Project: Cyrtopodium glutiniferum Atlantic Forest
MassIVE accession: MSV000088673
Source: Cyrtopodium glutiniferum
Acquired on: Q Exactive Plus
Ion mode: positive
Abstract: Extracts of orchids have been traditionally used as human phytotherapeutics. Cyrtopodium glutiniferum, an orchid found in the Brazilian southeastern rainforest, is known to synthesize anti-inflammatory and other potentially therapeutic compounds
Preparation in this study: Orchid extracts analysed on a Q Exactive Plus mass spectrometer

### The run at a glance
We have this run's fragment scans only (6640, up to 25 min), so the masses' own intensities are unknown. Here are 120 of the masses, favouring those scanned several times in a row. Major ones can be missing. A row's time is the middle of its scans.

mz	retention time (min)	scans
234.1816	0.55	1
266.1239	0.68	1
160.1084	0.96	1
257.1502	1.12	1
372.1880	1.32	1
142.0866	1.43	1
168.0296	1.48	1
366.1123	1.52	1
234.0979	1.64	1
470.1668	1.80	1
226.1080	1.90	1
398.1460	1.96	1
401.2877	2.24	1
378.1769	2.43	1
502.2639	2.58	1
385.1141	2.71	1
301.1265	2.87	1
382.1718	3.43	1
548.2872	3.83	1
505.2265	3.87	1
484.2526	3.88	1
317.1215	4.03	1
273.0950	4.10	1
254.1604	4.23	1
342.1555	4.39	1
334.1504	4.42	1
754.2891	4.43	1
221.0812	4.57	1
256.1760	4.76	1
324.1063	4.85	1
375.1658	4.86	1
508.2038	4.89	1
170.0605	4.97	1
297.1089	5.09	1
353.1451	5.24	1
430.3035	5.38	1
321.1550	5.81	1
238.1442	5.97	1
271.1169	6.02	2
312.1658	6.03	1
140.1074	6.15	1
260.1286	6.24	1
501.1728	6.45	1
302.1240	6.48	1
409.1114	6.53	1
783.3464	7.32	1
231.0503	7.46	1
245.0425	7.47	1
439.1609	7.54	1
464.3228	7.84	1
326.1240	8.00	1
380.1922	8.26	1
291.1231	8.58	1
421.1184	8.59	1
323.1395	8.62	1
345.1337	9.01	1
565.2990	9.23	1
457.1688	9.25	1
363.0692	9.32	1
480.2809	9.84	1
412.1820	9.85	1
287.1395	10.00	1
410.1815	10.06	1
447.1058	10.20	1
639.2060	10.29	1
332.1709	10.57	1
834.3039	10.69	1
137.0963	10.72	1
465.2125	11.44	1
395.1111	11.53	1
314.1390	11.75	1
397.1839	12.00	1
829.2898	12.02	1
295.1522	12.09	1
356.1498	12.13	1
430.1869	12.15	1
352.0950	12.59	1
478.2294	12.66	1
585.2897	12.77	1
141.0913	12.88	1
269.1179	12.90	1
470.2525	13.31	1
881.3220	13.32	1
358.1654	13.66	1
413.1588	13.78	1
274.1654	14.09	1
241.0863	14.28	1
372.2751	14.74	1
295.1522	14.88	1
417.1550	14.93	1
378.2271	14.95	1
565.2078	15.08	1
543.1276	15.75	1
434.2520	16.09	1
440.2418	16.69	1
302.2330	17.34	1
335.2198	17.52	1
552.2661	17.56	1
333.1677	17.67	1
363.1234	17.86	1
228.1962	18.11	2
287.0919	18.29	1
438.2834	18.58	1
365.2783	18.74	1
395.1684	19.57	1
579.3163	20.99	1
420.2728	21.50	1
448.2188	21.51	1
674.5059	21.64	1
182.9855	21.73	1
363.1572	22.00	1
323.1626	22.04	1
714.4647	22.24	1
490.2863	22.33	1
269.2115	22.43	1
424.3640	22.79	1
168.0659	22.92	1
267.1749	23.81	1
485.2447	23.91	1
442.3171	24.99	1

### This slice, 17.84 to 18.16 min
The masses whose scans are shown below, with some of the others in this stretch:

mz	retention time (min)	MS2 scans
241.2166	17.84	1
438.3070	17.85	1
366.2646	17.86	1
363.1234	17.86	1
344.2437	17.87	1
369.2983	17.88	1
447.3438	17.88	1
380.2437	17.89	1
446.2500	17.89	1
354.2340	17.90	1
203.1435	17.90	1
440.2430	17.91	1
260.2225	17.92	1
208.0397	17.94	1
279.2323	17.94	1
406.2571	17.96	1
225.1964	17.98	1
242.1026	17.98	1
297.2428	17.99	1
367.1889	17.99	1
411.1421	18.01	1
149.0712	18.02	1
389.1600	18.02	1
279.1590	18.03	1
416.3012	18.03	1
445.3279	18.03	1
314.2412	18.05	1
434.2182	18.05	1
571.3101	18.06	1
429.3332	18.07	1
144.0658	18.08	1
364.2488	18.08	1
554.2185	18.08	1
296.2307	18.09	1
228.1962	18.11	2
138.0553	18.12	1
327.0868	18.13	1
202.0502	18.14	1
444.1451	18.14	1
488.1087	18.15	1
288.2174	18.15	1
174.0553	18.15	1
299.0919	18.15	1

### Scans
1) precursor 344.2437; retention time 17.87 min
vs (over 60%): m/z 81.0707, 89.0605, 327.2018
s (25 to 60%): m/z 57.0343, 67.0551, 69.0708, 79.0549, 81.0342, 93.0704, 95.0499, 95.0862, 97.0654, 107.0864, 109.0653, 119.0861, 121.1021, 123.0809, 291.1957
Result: Ion C18H34NO5+, likely [M+NH4]+ of C18H30O5; structure open.
Peaks:
  123.0809 C8H11O+
  121.1021 C9H13+
  119.0861 C9H11+
  109.0653 C7H9O+
  107.0864 C8H11+
  97.0654 C6H9O+
  95.0862 C7H11+
  95.0499 C6H7O+
  93.0704 C7H9+
  81.0707 C6H9+
  81.0342 C5H5O+
  79.0549 C6H7+
  69.0708 C5H9+
  67.0551 C5H7+
  57.0343 C3H5O+

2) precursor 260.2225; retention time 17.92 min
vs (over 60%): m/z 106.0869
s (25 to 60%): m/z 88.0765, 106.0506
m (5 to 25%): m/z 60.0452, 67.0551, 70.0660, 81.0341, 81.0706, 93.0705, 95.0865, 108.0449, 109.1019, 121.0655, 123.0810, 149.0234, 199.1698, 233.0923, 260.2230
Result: Ion C14H30NO3+, likely [M+H]+ of C14H29NO3; structure open. Likely class: Fatty Acyls.
Peaks:
  260.2230 C14H30NO3+ precursor
  199.1698 C12H23O2+ (loss of C2H7NO)
  123.0810 C8H11O+
  121.0655 C8H9O+
  109.1019 C8H13+
  106.0869 C4H12NO2+
  106.0506 C3H8NO3+
  95.0865 C7H11+
  93.0705 C7H9+
  88.0765 C4H10NO+
  81.0706 C6H9+
  81.0341 C5H5O+
  70.0660 C4H8N+
  67.0551 C5H7+
  60.0452 C2H6NO+

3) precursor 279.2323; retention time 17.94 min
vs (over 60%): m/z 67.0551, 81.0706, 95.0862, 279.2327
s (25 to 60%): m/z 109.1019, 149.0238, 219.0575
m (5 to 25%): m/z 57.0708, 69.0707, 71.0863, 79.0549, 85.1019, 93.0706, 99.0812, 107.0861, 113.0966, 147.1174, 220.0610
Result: Ion formula C18H31O2+; adduct and structure open.
Peaks:
  279.2327 C18H31O2+ precursor
  147.1174 C11H15+
  113.0966 C7H13O+
  109.1019 C8H13+
  107.0861 C8H11+
  99.0812 C6H11O+
  95.0862 C7H11+
  93.0706 C7H9+
  85.1019 C6H13+
  81.0706 C6H9+
  79.0549 C6H7+
  71.0863 C5H11+
  69.0707 C5H9+
  67.0551 C5H7+
  57.0708 C4H9+

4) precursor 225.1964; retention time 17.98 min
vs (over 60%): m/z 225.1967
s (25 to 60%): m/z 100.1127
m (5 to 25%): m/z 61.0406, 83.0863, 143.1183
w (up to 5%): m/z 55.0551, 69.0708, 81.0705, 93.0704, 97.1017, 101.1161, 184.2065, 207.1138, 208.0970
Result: Dicyclohexylurea, O=C(NC1CCCCC1)NC1CCCCC1; C13H24N2O, [M+H]+. No standard was run. Likely class: Organic carbonic acids and derivatives.
Peaks:
  225.1967 C13H25N2O+ precursor
  143.1183 C7H15N2O+ (loss of C6H10)
  100.1127 C6H14N+
  83.0863 C6H11+
  69.0708 C5H9+
  55.0551 C4H7+
Ranked candidates for C13H24N2O [M+H]+:
  Dicyclohexylurea, O=C(NC1CCCCC1)NC1CCCCC1 98%
  not listed 2%

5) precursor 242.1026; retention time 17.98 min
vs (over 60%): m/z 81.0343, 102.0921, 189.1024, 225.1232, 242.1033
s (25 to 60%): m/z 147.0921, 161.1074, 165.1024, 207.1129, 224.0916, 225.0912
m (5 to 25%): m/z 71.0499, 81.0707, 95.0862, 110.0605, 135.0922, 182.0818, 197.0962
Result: Tentative composition C11H16NO5+. The call may need more than this one scan. Much of the strong signal is not assigned to this ion.

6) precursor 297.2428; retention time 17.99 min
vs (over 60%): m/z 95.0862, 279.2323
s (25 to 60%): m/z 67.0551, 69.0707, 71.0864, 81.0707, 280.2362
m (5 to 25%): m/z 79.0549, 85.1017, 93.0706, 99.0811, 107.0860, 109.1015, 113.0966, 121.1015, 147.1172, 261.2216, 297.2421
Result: Ion formula C18H33O3+; adduct and structure open.
Peaks:
  297.2421 C18H33O3+ precursor
  147.1172 C11H15+
  121.1015 C9H13+
  113.0966 C7H13O+
  109.1015 C8H13+
  107.0860 C8H11+
  99.0811 C6H11O+
  95.0862 C7H11+
  93.0706 C7H9+
  85.1017 C6H13+
  81.0707 C6H9+
  79.0549 C6H7+
  71.0864 C5H11+
  69.0707 C5H9+
  67.0551 C5H7+

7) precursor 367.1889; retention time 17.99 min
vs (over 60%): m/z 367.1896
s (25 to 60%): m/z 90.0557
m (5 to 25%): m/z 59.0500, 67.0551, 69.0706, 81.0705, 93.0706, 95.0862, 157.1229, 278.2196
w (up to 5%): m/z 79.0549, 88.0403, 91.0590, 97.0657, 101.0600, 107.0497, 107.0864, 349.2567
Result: Ion formula C18H32KO5+; adduct and structure open. This ion alone may not settle the call.
Peaks:
  367.1896 C18H32KO5+ precursor
  157.1229 C9H17O2+
  107.0864 C8H11+
  107.0497 C7H7O+
  101.0600 C5H9O2+
  97.0657 C6H9O+
  95.0862 C7H11+
  93.0706 C7H9+
  81.0705 C6H9+
  79.0549 C6H7+
  69.0706 C5H9+
  67.0551 C5H7+
  59.0500 C3H7O+

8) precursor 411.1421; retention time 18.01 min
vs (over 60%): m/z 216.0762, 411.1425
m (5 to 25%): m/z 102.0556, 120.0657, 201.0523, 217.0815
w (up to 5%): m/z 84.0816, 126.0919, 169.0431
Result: Ion C21H24NaO7+, likely [M+Na]+ of C21H24O7; structure open.
Peaks:
  411.1425 C21H24NaO7+ precursor
  216.0762 C11H13NaO3+•
  201.0523 C10H10NaO3+
Ranked candidates for C21H24O7 [M+Na]+:
  C=CCc1cc(OC)c(OC(C)C(O)c2cc(O)c3c(c2)OCO3)c(OC)c1 (in silico) 6%
  C=CCc1cc(OC)c(OC(CO)C(=O)c2ccc(O)c(OC)c2)c(OC)c1 (in silico) 3%
  C=CCc1cc(OC)c(OC(C)C(O)c2cc3c(cc2O)OCO3)c(OC)c1 (in silico) 3%
  not listed 88%

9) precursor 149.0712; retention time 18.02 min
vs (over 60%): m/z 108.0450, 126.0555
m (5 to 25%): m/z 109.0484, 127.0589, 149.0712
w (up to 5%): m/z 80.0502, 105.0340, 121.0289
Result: Tentative composition C8H9N2O+. Much of the strong signal is not assigned to this ion.

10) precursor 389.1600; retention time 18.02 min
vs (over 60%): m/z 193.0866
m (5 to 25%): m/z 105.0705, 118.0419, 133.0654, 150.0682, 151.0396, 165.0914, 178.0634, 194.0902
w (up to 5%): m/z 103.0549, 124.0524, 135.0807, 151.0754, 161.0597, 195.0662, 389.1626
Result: Elutes with scan 8, and the two masses fit one molecule, C21H24O7, as [M+Na]+ there and [M+H]+ here. That would make the ion C21H25O7+.
Peaks:
  389.1626 C21H25O7+ precursor
  193.0866 C11H13O3+
  165.0914 C10H13O2+
  161.0597 C10H9O2+
  151.0396 C8H7O3+
  133.0654 C9H9O+
  118.0419 C8H6O+•
  105.0705 C8H9+
  103.0549 C8H7+

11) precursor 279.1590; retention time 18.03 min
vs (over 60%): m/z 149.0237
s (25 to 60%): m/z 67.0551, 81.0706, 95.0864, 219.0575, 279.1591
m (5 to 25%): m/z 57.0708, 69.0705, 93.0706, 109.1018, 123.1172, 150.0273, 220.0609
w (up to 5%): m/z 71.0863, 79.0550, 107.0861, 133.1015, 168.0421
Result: [M+H]+ of C16H22O4; a weak lead is Dibutyl phthalate, CCCCOC(=O)c1ccccc1C(=O)OCCCC or something close to it. Likely class: Benzene and substituted derivatives. A better scan would help confirm this.
Peaks:
  279.1591 C16H23O4+ precursor
  149.0237 C8H5O3+
  133.1015 C10H13+
  123.1172 C9H15+
  109.1018 C8H13+
  107.0861 C8H11+
  95.0864 C7H11+
  93.0706 C7H9+
  81.0706 C6H9+
  79.0550 C6H7+
  71.0863 C5H11+
  69.0705 C5H9+
  67.0551 C5H7+
  57.0708 C4H9+

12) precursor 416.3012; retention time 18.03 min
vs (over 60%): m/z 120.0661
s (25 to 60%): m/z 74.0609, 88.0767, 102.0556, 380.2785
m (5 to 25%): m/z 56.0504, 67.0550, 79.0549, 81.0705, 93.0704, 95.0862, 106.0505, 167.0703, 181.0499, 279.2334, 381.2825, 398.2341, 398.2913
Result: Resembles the [M+H]+ spectrum of 3-hydroxyhexadecanoyl homoserine (CCCCCCCCCCCCCC(O)CC(=O)NC(CCO)C(=O)O, m/z 374.2901); the precursor differs by +C2H2O. (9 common, 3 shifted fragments) That gives C22H41NO6 ([M+H]+). Treat the relationship as a lead only.
Peaks:
  398.2913 C22H40NO5+ (loss of H2O)
  279.2334 C18H31O2+
  120.0661 C4H10NO3+
  102.0556 C4H8NO2+
  95.0862 C7H11+
  93.0704 C7H9+
  81.0705 C6H9+
  79.0549 C6H7+
  74.0609 C3H8NO+
  67.0550 C5H7+
  56.0504 C3H6N+

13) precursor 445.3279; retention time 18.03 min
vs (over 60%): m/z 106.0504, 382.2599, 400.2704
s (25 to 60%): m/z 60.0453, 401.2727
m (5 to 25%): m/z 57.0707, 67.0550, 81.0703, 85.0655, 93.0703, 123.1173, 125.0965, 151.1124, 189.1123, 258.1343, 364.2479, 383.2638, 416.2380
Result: Ion C23H45N2O6+, likely [M+NH4]+ of C23H41NO6; structure open.
Peaks:
  400.2704 C21H38NO6+ (loss of C2H7N)
  382.2599 C21H36NO5+
  258.1343 C12H20NO5+
  189.1123 C9H17O4+
  151.1124 C10H15O+
  125.0965 C8H13O+
  123.1173 C9H15+
  106.0504 C3H8NO3+
  93.0703 C7H9+
  85.0655 C5H9O+
  81.0703 C6H9+
  67.0550 C5H7+
  60.0453 C2H6NO+
  57.0707 C4H9+

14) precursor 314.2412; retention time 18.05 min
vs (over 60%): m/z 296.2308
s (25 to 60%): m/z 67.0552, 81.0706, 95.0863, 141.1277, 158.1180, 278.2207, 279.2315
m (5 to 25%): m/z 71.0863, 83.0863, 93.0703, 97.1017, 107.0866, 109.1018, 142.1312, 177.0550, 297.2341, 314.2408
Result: Ion formula C18H33O4+; adduct and structure open. What was isolated is the M+1 isotope of that ion.

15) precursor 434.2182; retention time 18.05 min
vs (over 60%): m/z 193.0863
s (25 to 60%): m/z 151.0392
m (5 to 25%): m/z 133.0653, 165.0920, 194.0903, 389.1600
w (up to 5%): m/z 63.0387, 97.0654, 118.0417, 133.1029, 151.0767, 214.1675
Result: Ion C23H32NO7+, likely [M+NH4]+ of C23H28O7; structure open.
Peaks:
  193.0863 C11H13O3+
  165.0920 C10H13O2+
  151.0767 C9H11O2+
  151.0392 C8H7O3+
  133.0653 C9H9O+
Ranked candidates for C23H28O7 [M+NH4]+:
  C=CCc1cc(OC)c(OC(C)C(OC(C)=O)c2ccc(O)c(OC)c2)c(OC)c1 6%
  C=CCc1cc(OC)c(OC(C)C(=O)c2cc(OC)c(OC)c(OC)c2)c(OC)c1 4%
  not listed 90%

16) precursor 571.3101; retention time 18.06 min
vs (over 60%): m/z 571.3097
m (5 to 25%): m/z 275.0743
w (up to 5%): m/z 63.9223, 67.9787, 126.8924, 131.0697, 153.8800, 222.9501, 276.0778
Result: Tentative composition C27H48NaO11+. A better scan would help confirm this.
Peaks:
  571.3097 C27H48NaO11+ precursor
  275.0743 C9H16NaO8+

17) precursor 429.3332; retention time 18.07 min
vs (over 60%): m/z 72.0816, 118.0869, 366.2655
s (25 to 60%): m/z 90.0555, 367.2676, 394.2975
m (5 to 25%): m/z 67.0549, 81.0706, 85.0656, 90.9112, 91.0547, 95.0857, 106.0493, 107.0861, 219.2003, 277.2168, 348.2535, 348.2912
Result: Ion C23H45N2O5+, likely [M+NH4]+ of C23H41NO5; structure open. Likely class: Carboxylic acids and derivatives.
Peaks:
  394.2975 C23H40NO4+ (loss of H2O + NH3)
  366.2655 C21H36NO4+
  348.2912 C22H38NO2+
  118.0869 C5H12NO2+
  107.0861 C8H11+
  95.0857 C7H11+
  91.0547 C7H7+
  90.0555 C3H8NO2+
  85.0656 C5H9O+
  81.0706 C6H9+
  72.0816 C4H10N+
  67.0549 C5H7+

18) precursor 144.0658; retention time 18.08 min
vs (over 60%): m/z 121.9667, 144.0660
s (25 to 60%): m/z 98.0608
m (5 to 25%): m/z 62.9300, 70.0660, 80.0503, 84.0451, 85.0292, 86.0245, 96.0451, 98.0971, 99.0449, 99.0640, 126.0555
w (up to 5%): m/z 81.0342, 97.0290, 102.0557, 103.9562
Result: Ion formula C6H10NO3+; adduct and structure open.
Peaks:
  144.0660 C6H10NO3+ precursor
  126.0555 C6H8NO2+ (loss of H2O)
  102.0557 C4H8NO2+ (loss of C2H2O)
  99.0449 C5H7O2+ (loss of CH3NO)
  98.0608 C5H8NO+ (loss of CH2O2)
  97.0290 C5H5O2+ (loss of CH5NO)
  96.0451 C5H6NO+ (loss of CH4O2)
  86.0245 C3H4NO2+ (loss of C3H6O)
  85.0292 C4H5O2+ (loss of C2H5NO)
  84.0451 C4H6NO+ (loss of C2H4O2)
  81.0342 C5H5O+ (loss of CH5NO2)
  80.0503 C5H6N+ (loss of CH2O2 + H2O)
  70.0660 C4H8N+ (loss of C2H2O3)

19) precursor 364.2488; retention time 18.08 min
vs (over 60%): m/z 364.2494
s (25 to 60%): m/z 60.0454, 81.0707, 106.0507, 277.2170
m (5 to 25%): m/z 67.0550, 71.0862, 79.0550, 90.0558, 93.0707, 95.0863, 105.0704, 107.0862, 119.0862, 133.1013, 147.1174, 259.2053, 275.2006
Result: Ion formula C21H34NO4+; adduct and structure open. Likely class: Carboxylic acids and derivatives.
Peaks:
  364.2494 C21H34NO4+ precursor
  277.2170 C18H29O2+ (loss of C3H5NO2)
  147.1174 C11H15+
  133.1013 C10H13+
  119.0862 C9H11+
  107.0862 C8H11+
  106.0507 C3H8NO3+
  105.0704 C8H9+
  95.0863 C7H11+
  93.0707 C7H9+
  90.0558 C3H8NO2+
  81.0707 C6H9+
  79.0550 C6H7+
  71.0862 C5H11+
  67.0550 C5H7+
  60.0454 C2H6NO+

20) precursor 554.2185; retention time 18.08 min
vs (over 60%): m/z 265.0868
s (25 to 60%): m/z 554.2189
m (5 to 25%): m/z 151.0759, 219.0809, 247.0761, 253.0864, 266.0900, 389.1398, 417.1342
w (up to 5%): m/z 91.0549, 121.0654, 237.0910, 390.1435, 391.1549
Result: Tentative composition C33H32NO7+. A better scan would help confirm this.
Peaks:
  554.2189 C33H32NO7+ precursor
  417.1342 C25H21O6+
  391.1549 C24H23O5+
  389.1398 C24H21O5+
  265.0868 C17H13O3+
  253.0864 C16H13O3+
  247.0761 C17H11O2+
  219.0809 C16H11O+
  151.0759 C9H11O2+

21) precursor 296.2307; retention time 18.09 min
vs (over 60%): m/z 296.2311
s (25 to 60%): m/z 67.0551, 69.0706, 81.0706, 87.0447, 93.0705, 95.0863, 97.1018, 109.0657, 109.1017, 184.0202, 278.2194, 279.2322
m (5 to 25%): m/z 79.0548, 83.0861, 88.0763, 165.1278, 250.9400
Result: Ion formula C18H31O3+; adduct and structure open. What was isolated is the M+1 isotope of that ion.

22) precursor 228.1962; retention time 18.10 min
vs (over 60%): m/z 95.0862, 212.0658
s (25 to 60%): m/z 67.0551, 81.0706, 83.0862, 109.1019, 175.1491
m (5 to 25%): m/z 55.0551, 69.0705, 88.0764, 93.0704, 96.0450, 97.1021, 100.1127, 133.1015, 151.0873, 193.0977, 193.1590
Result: Ion C13H26NO2+, likely [M+NH4]+ of C13H22O2; structure open.
Peaks:
  193.1590 C13H21O+ (loss of H2O + NH3)
  175.1491 C13H19+ (loss of 2 H2O + NH3)
  133.1015 C10H13+
  109.1019 C8H13+
  97.1021 C7H13+
  95.0862 C7H11+
  93.0704 C7H9+
  83.0862 C6H11+
  81.0706 C6H9+
  69.0705 C5H9+
  67.0551 C5H7+
  55.0551 C4H7+

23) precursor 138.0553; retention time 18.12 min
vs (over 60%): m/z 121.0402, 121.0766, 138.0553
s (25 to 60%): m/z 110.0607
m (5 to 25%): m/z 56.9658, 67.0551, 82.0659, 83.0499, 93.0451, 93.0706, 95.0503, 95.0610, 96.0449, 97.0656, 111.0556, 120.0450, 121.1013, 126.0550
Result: Tentative composition C7H8NO2+. Much of the strong signal is not assigned to this ion.

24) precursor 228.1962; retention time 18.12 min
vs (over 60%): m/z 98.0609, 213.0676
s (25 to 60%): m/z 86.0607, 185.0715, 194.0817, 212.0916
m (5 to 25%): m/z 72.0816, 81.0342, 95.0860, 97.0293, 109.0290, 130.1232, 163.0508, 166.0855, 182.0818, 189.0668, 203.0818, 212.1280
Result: Ion C13H26NO2+, likely [M+H]+ of C13H25NO2; structure open. Much of the strong signal is not assigned to this ion.

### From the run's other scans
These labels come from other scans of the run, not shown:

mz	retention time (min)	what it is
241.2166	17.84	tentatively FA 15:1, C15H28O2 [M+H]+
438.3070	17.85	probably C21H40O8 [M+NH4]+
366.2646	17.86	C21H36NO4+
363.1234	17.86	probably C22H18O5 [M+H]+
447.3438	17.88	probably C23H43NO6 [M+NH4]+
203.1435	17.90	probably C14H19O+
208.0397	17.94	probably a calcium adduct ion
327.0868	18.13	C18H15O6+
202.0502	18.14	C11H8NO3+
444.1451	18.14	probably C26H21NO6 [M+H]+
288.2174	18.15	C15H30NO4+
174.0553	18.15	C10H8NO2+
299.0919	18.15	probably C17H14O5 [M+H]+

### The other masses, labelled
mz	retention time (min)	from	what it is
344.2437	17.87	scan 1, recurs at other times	probably C18H30O5 [M+NH4]+ (perhaps background, or a peak's tail)
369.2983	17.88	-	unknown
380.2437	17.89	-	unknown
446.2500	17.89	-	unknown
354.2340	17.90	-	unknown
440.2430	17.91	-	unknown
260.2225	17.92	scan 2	probably C14H29NO3 [M+H]+
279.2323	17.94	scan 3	C18H31O2+
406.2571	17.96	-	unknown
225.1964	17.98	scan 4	Dicyclohexylurea, C13H24N2O [M+H]+, usually a lab contaminant
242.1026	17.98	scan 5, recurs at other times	tentatively C11H16NO5+ (the spectrum may be mixed) (perhaps background, or a peak's tail)
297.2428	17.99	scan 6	C18H33O3+
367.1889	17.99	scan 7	probably C18H32KO5+
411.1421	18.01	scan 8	probably C21H24O7 [M+Na]+
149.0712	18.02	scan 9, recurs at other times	tentatively C8H9N2O+ (the spectrum may be mixed) (perhaps background, or a peak's tail)
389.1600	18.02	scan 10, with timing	probably [M+H]+ of the molecule that gives 411.1421 (C21H24O7)
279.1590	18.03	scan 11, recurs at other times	tentatively Dibutyl phthalate or an isomer, C16H22O4 [M+H]+, usually a lab contaminant (perhaps background, or a peak's tail)
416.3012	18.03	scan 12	probably C22H41NO6 [M+H]+
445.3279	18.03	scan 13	probably C23H41NO6 [M+NH4]+
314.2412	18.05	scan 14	perhaps an isotope peak of C18H33O4+
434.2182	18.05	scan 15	probably C23H28O7 [M+NH4]+
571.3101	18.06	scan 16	tentatively C27H48NaO11+
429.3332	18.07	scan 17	probably C23H41NO5 [M+NH4]+
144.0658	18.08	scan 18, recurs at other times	C6H10NO3+ (perhaps background, or a peak's tail)
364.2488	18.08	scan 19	C21H34NO4+
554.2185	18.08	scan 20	tentatively C33H32NO7+
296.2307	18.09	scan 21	perhaps an isotope peak of C18H31O3+
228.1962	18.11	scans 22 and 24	probably C13H22O2 [M+NH4]+
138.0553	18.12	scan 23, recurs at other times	tentatively C7H8NO2+ (the spectrum may be mixed) (perhaps background, or a peak's tail)
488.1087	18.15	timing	probably [M+2Na-H]+ of the molecule that gives 444.1451 (C26H21NO6)

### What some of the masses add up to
- At 18.01 min, 2 masses probably come from one molecule, C21H24O7: 411.1421 [M+Na]+ and 389.1600 [M+H]+.
- At 18.14 min, 2 masses probably come from one molecule, C26H21NO6: 444.1451 [M+H]+ and 488.1087 [M+2Na-H]+.